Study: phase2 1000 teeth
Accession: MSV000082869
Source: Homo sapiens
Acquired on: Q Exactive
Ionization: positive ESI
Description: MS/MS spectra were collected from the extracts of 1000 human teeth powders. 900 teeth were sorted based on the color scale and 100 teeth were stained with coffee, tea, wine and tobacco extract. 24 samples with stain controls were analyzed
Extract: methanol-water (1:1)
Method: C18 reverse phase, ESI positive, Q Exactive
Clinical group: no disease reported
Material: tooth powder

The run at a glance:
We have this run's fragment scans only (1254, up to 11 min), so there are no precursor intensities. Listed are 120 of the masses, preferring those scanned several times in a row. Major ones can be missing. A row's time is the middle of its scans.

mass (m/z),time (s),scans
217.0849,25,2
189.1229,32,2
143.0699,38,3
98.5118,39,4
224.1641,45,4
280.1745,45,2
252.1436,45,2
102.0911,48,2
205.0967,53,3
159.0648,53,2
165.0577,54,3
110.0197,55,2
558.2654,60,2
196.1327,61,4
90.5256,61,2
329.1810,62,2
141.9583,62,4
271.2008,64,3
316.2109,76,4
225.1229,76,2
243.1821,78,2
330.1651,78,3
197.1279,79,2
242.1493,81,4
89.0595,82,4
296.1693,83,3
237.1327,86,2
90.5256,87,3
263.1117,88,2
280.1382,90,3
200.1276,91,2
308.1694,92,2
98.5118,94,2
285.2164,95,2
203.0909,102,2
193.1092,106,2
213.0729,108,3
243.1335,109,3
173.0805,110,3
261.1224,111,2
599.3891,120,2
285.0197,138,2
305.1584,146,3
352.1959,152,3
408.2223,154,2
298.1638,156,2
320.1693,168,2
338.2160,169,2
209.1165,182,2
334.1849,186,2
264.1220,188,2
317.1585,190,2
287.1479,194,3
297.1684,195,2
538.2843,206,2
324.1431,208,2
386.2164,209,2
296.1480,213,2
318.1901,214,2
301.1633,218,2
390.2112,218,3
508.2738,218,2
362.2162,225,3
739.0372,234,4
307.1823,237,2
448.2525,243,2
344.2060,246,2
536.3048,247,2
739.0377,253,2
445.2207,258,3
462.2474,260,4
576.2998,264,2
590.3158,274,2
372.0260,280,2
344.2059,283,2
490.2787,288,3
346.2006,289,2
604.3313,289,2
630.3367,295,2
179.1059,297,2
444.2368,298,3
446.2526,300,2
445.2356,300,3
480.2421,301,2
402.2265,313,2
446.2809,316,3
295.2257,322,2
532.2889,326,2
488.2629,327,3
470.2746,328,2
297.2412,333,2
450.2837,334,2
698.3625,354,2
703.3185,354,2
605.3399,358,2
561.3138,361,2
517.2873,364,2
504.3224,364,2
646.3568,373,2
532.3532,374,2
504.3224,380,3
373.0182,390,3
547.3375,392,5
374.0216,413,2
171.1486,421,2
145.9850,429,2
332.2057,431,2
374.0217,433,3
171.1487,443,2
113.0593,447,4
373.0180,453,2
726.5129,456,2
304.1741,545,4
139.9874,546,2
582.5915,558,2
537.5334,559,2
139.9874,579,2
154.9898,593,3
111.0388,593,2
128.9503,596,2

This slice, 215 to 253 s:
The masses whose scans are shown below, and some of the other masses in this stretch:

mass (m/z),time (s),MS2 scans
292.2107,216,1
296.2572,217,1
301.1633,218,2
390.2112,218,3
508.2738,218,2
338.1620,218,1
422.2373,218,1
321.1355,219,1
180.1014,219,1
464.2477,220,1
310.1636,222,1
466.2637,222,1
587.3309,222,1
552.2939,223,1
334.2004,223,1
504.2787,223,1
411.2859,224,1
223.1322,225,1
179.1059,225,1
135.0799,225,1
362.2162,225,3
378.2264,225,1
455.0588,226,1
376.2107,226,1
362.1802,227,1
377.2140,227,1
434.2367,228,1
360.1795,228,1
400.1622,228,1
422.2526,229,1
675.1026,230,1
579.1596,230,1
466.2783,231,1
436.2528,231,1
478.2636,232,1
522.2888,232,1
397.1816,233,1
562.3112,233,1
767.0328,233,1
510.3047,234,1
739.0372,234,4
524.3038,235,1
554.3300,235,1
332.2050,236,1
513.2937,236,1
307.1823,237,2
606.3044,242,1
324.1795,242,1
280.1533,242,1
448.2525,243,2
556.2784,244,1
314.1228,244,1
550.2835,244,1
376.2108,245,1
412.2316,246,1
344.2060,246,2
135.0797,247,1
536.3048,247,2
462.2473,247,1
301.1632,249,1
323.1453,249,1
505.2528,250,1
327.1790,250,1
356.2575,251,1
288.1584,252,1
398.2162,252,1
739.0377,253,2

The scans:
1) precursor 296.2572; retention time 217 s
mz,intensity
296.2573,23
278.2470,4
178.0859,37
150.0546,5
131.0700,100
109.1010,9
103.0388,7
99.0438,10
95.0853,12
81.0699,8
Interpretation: Tentative composition C18H34NO2+. Much of the strong signal is not assigned to this ion.

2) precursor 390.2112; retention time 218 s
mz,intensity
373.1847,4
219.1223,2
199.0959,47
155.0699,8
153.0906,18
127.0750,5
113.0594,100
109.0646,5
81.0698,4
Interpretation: Ion C18H32NO8+, likely [M+NH4]+ of C18H28O8; structure open. Likely class: Carboxylic acids and derivatives.
Structure candidates for C18H28O8 [M+NH4]+, most likely first: 0.08 C=C(C)C(=O)OCCOCCOCCOC(=O)C1CCCCC1C(=O)O (in silico); 0.08 C=C(C)C(=O)OCCOCCOCCOC(=O)C1CCC(C(=O)O)CC1 (in silico); 0.84 not listed
Fragment ions: 81.0698 C6H9+; 109.0646 C7H9O+; 113.0594 C6H9O2+; 127.0750 C7H11O2+; 153.0906 C9H13O2+; 155.0699 C8H11O3+; 199.0959 C10H15O4+; 373.1847 C18H29O8+ (NH3 lost)

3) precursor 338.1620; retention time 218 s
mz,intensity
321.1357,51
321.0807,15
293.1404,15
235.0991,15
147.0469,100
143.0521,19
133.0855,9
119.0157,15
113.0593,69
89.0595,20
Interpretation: Composition C14H28NO6S+; not identified further.
Fragment ions: 89.0595 C4H9O2+; 113.0593 C6H9O2+; 119.0157 C4H7O2S+; 133.0855 C6H13O3+; 143.0521 C7H11OS+; 147.0469 C6H11O2S+; 235.0991 C10H19O4S+; 293.1404 C13H25O5S+ (CH3NO lost); 321.1357 C14H25O6S+ (NH3 lost)

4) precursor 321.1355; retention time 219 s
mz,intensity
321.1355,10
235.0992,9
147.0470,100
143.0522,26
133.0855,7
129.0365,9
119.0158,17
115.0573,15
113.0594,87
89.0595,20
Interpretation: Tentative composition C14H25O6S+.
Fragment ions: 89.0595 C4H9O2+; 113.0594 C6H9O2+; 115.0573 C6H11S+; 119.0158 C4H7O2S+; 129.0365 C6H9OS+; 133.0855 C6H13O3+; 143.0522 C7H11OS+; 147.0470 C6H11O2S+; 235.0992 C10H19O4S+ (C4H6O2 lost); 321.1355 C14H25O6S+ (precursor)

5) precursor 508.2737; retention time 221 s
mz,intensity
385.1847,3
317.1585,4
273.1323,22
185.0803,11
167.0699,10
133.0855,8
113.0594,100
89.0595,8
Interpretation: Ion C23H42NO11+, likely [M+NH4]+ of C23H38O11; structure open.
Fragment ions: 89.0595 C4H9O2+; 113.0594 C6H9O2+; 133.0855 C6H13O3+; 167.0699 C9H11O3+; 185.0803 C9H13O4+; 273.1323 C13H21O6+; 317.1585 C15H25O7+

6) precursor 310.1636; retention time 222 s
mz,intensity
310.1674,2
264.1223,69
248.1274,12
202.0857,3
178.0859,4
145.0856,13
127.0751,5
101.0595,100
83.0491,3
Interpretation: Composition C16H24NO5+; not identified further.
Fragment ions: 101.0595 C5H9O2+; 127.0751 C7H11O2+; 145.0856 C7H13O3+; 178.0859 C10H12NO2+; 248.1274 C14H18NO3+ (C2H6O2 lost); 264.1223 C14H18NO4+ (C2H6O lost); 310.1674 C16H24NO5+ (precursor)

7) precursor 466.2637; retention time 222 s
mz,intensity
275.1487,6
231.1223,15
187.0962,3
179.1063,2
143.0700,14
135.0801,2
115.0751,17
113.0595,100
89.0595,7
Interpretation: Ion C21H40NO10+, likely [M+NH4]+ of C21H36O10; structure open. Likely class: Carboxylic acids and derivatives.
Fragment ions: 89.0595 C4H9O2+; 113.0595 C6H9O2+; 115.0751 C6H11O2+; 143.0700 C7H11O3+; 231.1223 C11H19O5+; 275.1487 C13H23O6+

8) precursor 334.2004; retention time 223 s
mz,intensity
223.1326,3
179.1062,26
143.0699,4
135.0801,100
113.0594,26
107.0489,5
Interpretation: Composition C19H28NO4+; not identified further. Likely class: Benzene and substituted derivatives.
Fragment ions: 107.0489 C7H7O+; 113.0594 C6H9O2+; 135.0801 C9H11O+; 179.1062 C11H15O2+

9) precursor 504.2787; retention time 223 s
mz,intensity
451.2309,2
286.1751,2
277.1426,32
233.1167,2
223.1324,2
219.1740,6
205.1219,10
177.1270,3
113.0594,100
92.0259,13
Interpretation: Tentative composition C24H42NO10+.
Fragment ions: 92.0259 C6H4O+•; 113.0594 C6H9O2+; 205.1219 C13H17O2+; 219.1740 C15H23O+; 277.1426 C16H21O4+

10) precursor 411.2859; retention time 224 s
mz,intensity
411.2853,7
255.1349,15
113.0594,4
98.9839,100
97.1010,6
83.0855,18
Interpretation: Tentative composition C20H44O6P+. Likely class: Organic phosphoric acids and derivatives.
Structure candidates for C20H43O6P [M+H]+, most likely first: 0.26 bis[2-(2-ethylhexoxy)ethyl] hydrogen phosphate, CCCCC(CC)COCCOP(=O)(O)OCCOCC(CC)CCCC; 0.09 1-(2-hexadecan-4-yloxyethoxy)ethyl dihydrogen phosphate, CCCCCCCCCCCCC(CCC)OCCOC(C)OP(=O)(O)O; 0.07 2-(2-hexadecan-4-yloxyethoxy)ethyl dihydrogen phosphate, CCCCCCCCCCCCC(CCC)OCCOCCOP(=O)(O)O; 0.06 CCC(CCO)CC(CC)CCOCCCCC(CC)(CC)OP(=O)(O)O; 0.05 1-(2-hexadecoxyethoxy)ethyl dihydrogen phosphate, CCCCCCCCCCCCCCCCOCCOC(C)OP(=O)(O)O; 0.47 not listed
Fragment ions: 83.0855 C6H11+; 97.1010 C7H13+; 98.9839 H4O4P+; 255.1349 C10H24O5P+; 411.2853 C20H44O6P+ (precursor)

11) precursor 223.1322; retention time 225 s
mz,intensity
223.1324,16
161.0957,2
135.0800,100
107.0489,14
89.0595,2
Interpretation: Composition C13H19O3+; not identified further.
Fragment ions: 107.0489 C7H7O+; 135.0800 C9H11O+ (C4H8O2 lost); 223.1324 C13H19O3+ (precursor)

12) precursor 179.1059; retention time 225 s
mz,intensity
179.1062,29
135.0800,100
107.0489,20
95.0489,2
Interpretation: Composition C11H15O2+; not identified further.
Structure candidates for C11H14O2 [M+H]+, most likely first: 0.21 3-(4-hydroxyphenyl)-3-methylbutanal, CC(C)(CC=O)c1ccc(O)cc1; 0.03 2,4,4-trimethyl-1,3-benzodioxine, CC1Oc2ccccc2C(C)(C)O1; 0.76 not listed
Fragment ions: 107.0489 C7H7O+ (C4H8O lost); 135.0800 C9H11O+ (C2H4O lost); 179.1062 C11H15O2+ (precursor)

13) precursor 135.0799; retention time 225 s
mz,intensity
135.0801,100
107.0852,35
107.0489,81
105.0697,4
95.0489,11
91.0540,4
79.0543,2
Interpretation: Composition C9H11O+; not identified further.
Fragment ions: 91.0540 C7H7+ (C2H4O lost); 95.0489 C6H7O+ (C3H4 lost); 105.0697 C8H9+ (CH2O lost); 107.0489 C7H7O+ (C2H4 lost); 107.0852 C8H11+ (CO lost); 135.0801 C9H11O+ (precursor)

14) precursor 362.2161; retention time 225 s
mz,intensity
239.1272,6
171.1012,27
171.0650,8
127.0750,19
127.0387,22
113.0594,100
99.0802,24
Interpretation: Ion C17H32NO7+, likely [M+NH4]+ of C17H28O7; structure open.
Fragment ions: 99.0802 C6H11O+; 113.0594 C6H9O2+; 127.0387 C6H7O3+; 127.0750 C7H11O2+; 171.0650 C8H11O4+; 171.1012 C9H15O3+

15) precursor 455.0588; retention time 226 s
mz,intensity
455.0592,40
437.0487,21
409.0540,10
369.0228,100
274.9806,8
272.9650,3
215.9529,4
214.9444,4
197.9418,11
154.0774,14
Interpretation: Losses from the precursor: H2O to 437.0487. Candidate ion formulas, none certain: C22H20BrN2O4+, score 0.31. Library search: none.

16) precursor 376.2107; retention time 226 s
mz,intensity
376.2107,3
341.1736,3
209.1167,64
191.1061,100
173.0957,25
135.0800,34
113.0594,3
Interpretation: Bisphenol A (2,3-dihydroxypropyl) glycidyl ether, C21H26O5, [M+NH4]+, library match (level 2). SMILES CC(C)(c1ccc(OCC(O)CO)cc1)c1ccc(OCC2CO2)cc1.
Fragment ions: 135.0800 C9H11O+; 173.0957 C12H13O+; 191.1061 C12H15O2+ (piece *C(C)(C)c1ccc(OCC2CO2)cc1); 209.1167 C12H17O3+ (piece *C(C)(C)c1ccc(OCC(O)CO)cc1); 376.2107 C21H30NO5+ (precursor)

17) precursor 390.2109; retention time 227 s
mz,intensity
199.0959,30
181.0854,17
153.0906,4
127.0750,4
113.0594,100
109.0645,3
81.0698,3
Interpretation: Ion C18H32NO8+, likely [M+NH4]+ of C18H28O8; structure open. Likely class: Carboxylic acids and derivatives.
Structure candidates for C18H28O8 [M+NH4]+, most likely first: 0.08 C=C(C)C(=O)OCCOCCOCCOC(=O)C1CCCCC1C(=O)O (in silico); 0.08 C=C(C)C(=O)OCCOCCOCCOC(=O)C1CCC(C(=O)O)CC1 (in silico); 0.84 not listed
Fragment ions: 113.0594 C6H9O2+; 127.0750 C7H11O2+; 181.0854 C10H13O3+; 199.0959 C10H15O4+

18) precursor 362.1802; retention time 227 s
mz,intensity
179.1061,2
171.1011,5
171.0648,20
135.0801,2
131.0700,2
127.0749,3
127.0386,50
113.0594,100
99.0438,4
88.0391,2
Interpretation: Ion C16H28NO8+, likely [M+NH4]+ of C16H24O8; structure open. Likely class: Carboxylic acids and derivatives.
Fragment ions: 113.0594 C6H9O2+; 127.0386 C6H7O3+; 171.0648 C8H11O4+; 171.1011 C9H15O3+

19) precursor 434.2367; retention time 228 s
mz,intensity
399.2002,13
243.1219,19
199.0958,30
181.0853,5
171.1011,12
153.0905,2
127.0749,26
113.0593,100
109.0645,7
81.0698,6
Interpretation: Ion C20H36NO9+, likely [M+NH4]+ of C20H32O9; structure open. Likely class: Carboxylic acids and derivatives.
Fragment ions: 81.0698 C6H9+; 109.0645 C7H9O+; 113.0593 C6H9O2+; 127.0749 C7H11O2+; 171.1011 C9H15O3+; 181.0853 C10H13O3+; 199.0958 C10H15O4+; 243.1219 C12H19O5+; 399.2002 C20H31O8+ (H2O + NH3 lost)

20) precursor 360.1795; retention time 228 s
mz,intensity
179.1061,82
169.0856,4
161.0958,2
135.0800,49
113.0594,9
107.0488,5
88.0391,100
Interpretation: Composition C20H26NO5+; not identified further.
Fragment ions: 88.0391 C3H6NO2+; 107.0488 C7H7O+; 113.0594 C6H9O2+; 135.0800 C9H11O+; 179.1061 C11H15O2+

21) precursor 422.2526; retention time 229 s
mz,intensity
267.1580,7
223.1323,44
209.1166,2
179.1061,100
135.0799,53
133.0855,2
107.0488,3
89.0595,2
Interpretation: Composition C23H36NO6+; not identified further. Likely class: Benzene and substituted derivatives.
Fragment ions: 135.0799 C9H11O+; 179.1061 C11H15O2+; 223.1323 C13H19O3+; 267.1580 C15H23O4+

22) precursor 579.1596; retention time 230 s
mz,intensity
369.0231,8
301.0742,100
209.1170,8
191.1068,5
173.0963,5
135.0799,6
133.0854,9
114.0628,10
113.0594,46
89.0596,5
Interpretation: Composition C36H30NaO2P2+; not identified further. Another ion of the same compound would help confirm this.

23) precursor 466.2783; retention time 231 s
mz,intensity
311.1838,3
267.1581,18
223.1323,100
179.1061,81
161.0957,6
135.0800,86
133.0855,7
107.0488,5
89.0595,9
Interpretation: Ion C25H40NO7+, likely [M+NH4]+ of C25H36O7; structure open. Likely class: Benzene and substituted derivatives.
Structure candidates for C25H36O7 [M+NH4]+, most likely first: 0.21 CC(C)(c1ccc(OCCOCCO)cc1)c1ccc(OCCOCCOCCO)cc1 (in silico); 0.79 not listed
Fragment ions: 107.0488 C7H7O+; 135.0800 C9H11O+; 161.0957 C11H13O+; 179.1061 C11H15O2+; 223.1323 C13H19O3+; 267.1581 C15H23O4+

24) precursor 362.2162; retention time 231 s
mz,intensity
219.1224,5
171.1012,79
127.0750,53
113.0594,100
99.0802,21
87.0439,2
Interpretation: Composition C17H32NO7+; not identified further.
Fragment ions: 99.0802 C6H11O+; 113.0594 C6H9O2+; 127.0750 C7H11O2+; 171.1012 C9H15O3+; 219.1224 C10H19O5+

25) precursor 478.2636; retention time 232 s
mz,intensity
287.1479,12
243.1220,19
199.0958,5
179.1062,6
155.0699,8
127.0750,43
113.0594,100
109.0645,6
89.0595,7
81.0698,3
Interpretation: Level 4: C22H36O10 | [M+NH4]+.
Fragment ions: 89.0595 C4H9O2+; 109.0645 C7H9O+; 113.0594 C6H9O2+; 127.0750 C7H11O2+; 155.0699 C8H11O3+; 179.1062 C11H15O2+; 199.0958 C10H15O4+; 243.1220 C12H19O5+; 287.1479 C14H23O6+

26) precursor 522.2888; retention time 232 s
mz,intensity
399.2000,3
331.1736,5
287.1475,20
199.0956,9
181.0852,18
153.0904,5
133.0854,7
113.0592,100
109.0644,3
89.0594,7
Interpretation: Ion C24H44NO11+, likely [M+NH4]+ of C24H40O11; structure open. Likely class: Carboxylic acids and derivatives.
Fragment ions: 89.0594 C4H9O2+; 113.0592 C6H9O2+; 133.0854 C6H13O3+; 153.0904 C9H13O2+; 181.0852 C10H13O3+; 199.0956 C10H15O4+; 287.1475 C14H23O6+; 331.1736 C16H27O7+

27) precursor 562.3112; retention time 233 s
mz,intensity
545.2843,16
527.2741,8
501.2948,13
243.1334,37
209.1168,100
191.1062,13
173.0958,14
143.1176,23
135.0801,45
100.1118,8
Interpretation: Losses from the precursor: NH3 to 545.2843. Candidate ion formulas, none certain: C29H44N3O8+, score 0.75. Assuming C29H44N3O8+: fragments: 545.2843 C29H41N2O8+, 527.2741 C29H39N2O7+, 501.2948 C28H41N2O6+, 243.1334 C11H19N2O4+, 209.1168 C12H17O3+, 191.1062 C12H15O2+, 173.0958 C12H13O+, 143.1176 C7H15N2O+, 135.0801 C9H11O+, 100.1118 C6H14N+. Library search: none.

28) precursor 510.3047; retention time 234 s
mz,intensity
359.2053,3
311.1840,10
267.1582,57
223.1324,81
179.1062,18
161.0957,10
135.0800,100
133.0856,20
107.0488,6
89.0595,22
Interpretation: Composition C27H44NO8+; not identified further. Likely class: Benzene and substituted derivatives.
Fragment ions: 107.0488 C7H7O+; 135.0800 C9H11O+; 161.0957 C11H13O+; 179.1062 C11H15O2+; 223.1324 C13H19O3+; 267.1582 C15H23O4+; 311.1840 C17H27O5+

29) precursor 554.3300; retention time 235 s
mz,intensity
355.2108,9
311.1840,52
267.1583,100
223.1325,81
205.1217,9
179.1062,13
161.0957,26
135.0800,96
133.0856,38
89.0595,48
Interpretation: Ion C29H48NO9+, likely [M+NH4]+ of C29H44O9; structure open. Likely class: Benzene and substituted derivatives.
Structure candidates for C29H44O9 [M+NH4]+, most likely first: 0.16 CC(C)(c1ccc(OCCOCCOCCO)cc1)c1ccc(OCCOCCOCCOCCO)cc1 (in silico); 0.06 CC(C)(c1ccc(OCCOCCOCCO)cc1)c1ccc(OCCOCCOCCO)c(CCO)c1; 0.78 not listed
Fragment ions: 89.0595 C4H9O2+; 133.0856 C6H13O3+; 135.0800 C9H11O+; 161.0957 C11H13O+; 179.1062 C11H15O2+; 205.1217 C13H17O2+; 223.1325 C13H19O3+; 267.1583 C15H23O4+; 311.1840 C17H27O5+; 355.2108 C19H31O6+

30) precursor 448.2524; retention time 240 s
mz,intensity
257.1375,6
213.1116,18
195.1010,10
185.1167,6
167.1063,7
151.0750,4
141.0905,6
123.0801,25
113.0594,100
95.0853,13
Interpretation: Ion C21H38NO9+, likely [M+NH4]+ of C21H34O9; structure open. Likely class: Carboxylic acids and derivatives.
Fragment ions: 95.0853 C7H11+; 113.0594 C6H9O2+; 123.0801 C8H11O+; 141.0905 C8H13O2+; 167.1063 C10H15O2+; 185.1167 C10H17O3+; 195.1010 C11H15O3+; 213.1116 C11H17O4+; 257.1375 C13H21O5+

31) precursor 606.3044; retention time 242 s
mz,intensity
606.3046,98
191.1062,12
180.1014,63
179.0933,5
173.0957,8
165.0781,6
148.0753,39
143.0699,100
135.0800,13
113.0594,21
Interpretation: Fragments with one fitting formula: 143.0699 C7H11O3+, 135.0800 C9H11O+, 113.0594 C6H9O2+. Candidate ion formulas, none certain: C35H44NO8+, score 0.42. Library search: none.

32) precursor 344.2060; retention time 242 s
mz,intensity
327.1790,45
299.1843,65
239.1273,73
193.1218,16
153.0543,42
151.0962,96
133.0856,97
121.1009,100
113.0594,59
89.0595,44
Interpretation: Ion C17H30NO6+, likely [M+NH4]+ of C17H26O6; structure open.
Fragment ions: 89.0595 C4H9O2+; 113.0594 C6H9O2+; 121.1009 C9H13+; 133.0856 C6H13O3+; 151.0962 C6H15O4+; 153.0543 C8H9O3+; 193.1218 C12H17O2+; 239.1273 C13H19O4+; 299.1843 C16H27O5+ (CH3NO lost); 327.1790 C17H27O6+ (NH3 lost)

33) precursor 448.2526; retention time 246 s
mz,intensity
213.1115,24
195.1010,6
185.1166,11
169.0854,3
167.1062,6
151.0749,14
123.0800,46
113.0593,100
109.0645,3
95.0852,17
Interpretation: Ion C21H38NO9+, likely [M+NH4]+ of C21H34O9; structure open. Likely class: Carboxylic acids and derivatives.
Fragment ions: 95.0852 C7H11+; 113.0593 C6H9O2+; 123.0800 C8H11O+; 151.0749 C9H11O2+; 167.1062 C10H15O2+; 185.1166 C10H17O3+; 195.1010 C11H15O3+; 213.1115 C11H17O4+

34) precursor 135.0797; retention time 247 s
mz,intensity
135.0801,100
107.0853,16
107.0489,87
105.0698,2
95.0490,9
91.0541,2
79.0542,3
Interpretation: Composition C9H11O+; not identified further. Likely class: Phenol ethers.
Fragment ions: 95.0490 C6H7O+ (C3H4 lost); 107.0489 C7H7O+ (C2H4 lost); 107.0853 C8H11+ (CO lost); 135.0801 C9H11O+ (precursor)

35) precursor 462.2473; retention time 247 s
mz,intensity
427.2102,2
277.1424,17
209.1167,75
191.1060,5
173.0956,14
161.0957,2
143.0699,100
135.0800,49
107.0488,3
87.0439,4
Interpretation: Ion C25H36NO7+, likely [M+NH4]+ of C25H32O7; structure open. Likely class: Benzene and substituted derivatives.
Structure candidates for C25H32O7 [M+NH4]+, most likely first: 0.23 C=C(C)C(=O)OCC(O)COc1ccc(C(C)(C)c2ccc(OCC(O)CO)cc2)cc1 (in silico); 0.77 not listed
Fragment ions: 87.0439 C4H7O2+; 135.0800 C9H11O+; 143.0699 C7H11O3+; 173.0956 C12H13O+; 191.1060 C12H15O2+; 209.1167 C12H17O3+; 277.1424 C16H21O4+

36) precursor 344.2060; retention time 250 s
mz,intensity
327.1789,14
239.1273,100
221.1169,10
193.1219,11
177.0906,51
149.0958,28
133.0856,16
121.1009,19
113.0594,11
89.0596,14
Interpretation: Ion C17H30NO6+, likely [M+NH4]+ of C17H26O6; structure open.
Structure candidates for C17H26O6 [M+NH4]+, most likely first: 0.10 1,4,7,10-tetraoxacyclohenicosa-12,19-diene-11,21-dione, O=C1C=CCCCCCC=CC(=O)OCCOCCOCCO1; 0.03 CC1CC=CC(=O)OCCOCCOCCOC(=O)C=CCC1; 0.87 not listed
Fragment ions: 89.0596 C4H9O2+; 113.0594 C6H9O2+; 121.1009 C9H13+; 133.0856 C6H13O3+; 149.0958 C10H13O+; 177.0906 C11H13O2+; 193.1219 C12H17O2+; 239.1273 C13H19O4+; 327.1789 C17H27O6+ (NH3 lost)

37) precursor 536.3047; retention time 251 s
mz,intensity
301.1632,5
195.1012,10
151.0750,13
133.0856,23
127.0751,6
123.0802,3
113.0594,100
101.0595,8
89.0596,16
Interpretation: Ion C25H46NO11+, likely [M+NH4]+ of C25H42O11; structure open.
Fragment ions: 89.0596 C4H9O2+; 101.0595 C5H9O2+; 113.0594 C6H9O2+; 127.0751 C7H11O2+; 133.0856 C6H13O3+; 151.0750 C9H11O2+; 195.1012 C11H15O3+; 301.1632 C15H25O6+

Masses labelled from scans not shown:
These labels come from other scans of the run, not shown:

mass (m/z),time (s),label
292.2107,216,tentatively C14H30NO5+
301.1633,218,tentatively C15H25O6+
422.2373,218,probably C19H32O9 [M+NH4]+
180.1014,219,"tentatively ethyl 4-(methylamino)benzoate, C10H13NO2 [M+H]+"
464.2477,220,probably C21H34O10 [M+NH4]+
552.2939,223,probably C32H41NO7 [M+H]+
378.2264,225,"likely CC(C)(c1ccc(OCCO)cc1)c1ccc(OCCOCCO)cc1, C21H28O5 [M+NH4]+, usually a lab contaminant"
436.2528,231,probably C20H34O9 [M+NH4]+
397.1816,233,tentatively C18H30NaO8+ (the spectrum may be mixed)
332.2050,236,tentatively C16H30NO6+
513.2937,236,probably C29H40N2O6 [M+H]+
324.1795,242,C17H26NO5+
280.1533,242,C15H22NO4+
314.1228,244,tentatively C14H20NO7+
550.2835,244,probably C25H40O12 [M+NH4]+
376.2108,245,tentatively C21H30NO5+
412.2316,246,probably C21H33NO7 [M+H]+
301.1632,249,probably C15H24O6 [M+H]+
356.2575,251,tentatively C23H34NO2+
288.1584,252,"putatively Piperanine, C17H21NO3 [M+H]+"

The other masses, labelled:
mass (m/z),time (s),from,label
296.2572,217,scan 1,tentatively C18H34NO2+ (the spectrum may be mixed)
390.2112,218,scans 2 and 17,"probably C18H28O8 [M+NH4]+, in a PEG-type series, so probably a contaminant"
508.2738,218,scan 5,probably C23H38O11 [M+NH4]+
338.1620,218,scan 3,C14H28NO6S+
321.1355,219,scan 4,tentatively C14H25O6S+
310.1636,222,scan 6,C16H24NO5+
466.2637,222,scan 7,probably C21H36O10 [M+NH4]+
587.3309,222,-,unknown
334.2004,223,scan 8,"C19H28NO4+, in a PEG-type series, so probably a contaminant"
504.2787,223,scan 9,tentatively C24H42NO10+
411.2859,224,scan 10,tentatively C20H44O6P+
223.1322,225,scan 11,C13H19O3+
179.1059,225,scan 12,C11H15O2+
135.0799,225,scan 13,C9H11O+
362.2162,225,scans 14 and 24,probably C17H28O7 [M+NH4]+
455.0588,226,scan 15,unknown
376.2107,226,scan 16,"putatively Bisphenol A (2,3-dihydroxypropyl) glycidyl ether, C21H26O5 [M+NH4]+, usually a lab contaminant"
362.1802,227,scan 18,probably C16H24O8 [M+NH4]+
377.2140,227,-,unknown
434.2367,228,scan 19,"probably C20H32O9 [M+NH4]+, in a PEG-type series, so probably a contaminant"
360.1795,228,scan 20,C20H26NO5+
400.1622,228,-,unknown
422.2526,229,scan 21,"C23H36NO6+, in a PEG-type series, so probably a contaminant"
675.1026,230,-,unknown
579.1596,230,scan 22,probably C36H30NaO2P2+
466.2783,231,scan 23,"probably C25H36O7 [M+NH4]+, in a PEG-type series, so probably a contaminant"
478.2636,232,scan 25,"probably C22H36O10 [M+NH4]+, in a PEG-type series, so probably a contaminant"
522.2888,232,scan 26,"probably C24H40O11 [M+NH4]+, in a PEG-type series, so probably a contaminant"
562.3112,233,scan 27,unknown
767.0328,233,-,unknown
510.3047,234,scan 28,"C27H44NO8+, in a PEG-type series, so probably a contaminant"
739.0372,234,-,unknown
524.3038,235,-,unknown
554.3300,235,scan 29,"probably C29H44O9 [M+NH4]+, in a PEG-type series, so probably a contaminant"
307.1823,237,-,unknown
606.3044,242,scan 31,unknown
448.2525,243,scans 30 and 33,probably C21H34O9 [M+NH4]+
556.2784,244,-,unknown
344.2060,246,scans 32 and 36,probably C17H26O6 [M+NH4]+
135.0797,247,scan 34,C9H11O+
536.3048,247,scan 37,probably C25H42O11 [M+NH4]+
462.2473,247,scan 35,probably C25H32O7 [M+NH4]+
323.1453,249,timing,probably [M+Na]+ of the molecule that gives 301.1632 (C15H24O6)
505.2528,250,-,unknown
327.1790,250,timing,probably [M+H]+ of the molecule that gives 344.2060 (C17H26O6)
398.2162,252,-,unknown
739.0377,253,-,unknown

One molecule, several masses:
- At 246 s, 2 masses probably come from one molecule, C17H26O6: 344.2060 [M+NH4]+ and 327.1790 [M+H]+.
- At 249 s, 2 masses probably come from one molecule, C15H24O6: 301.1632 [M+H]+ and 323.1453 [M+Na]+.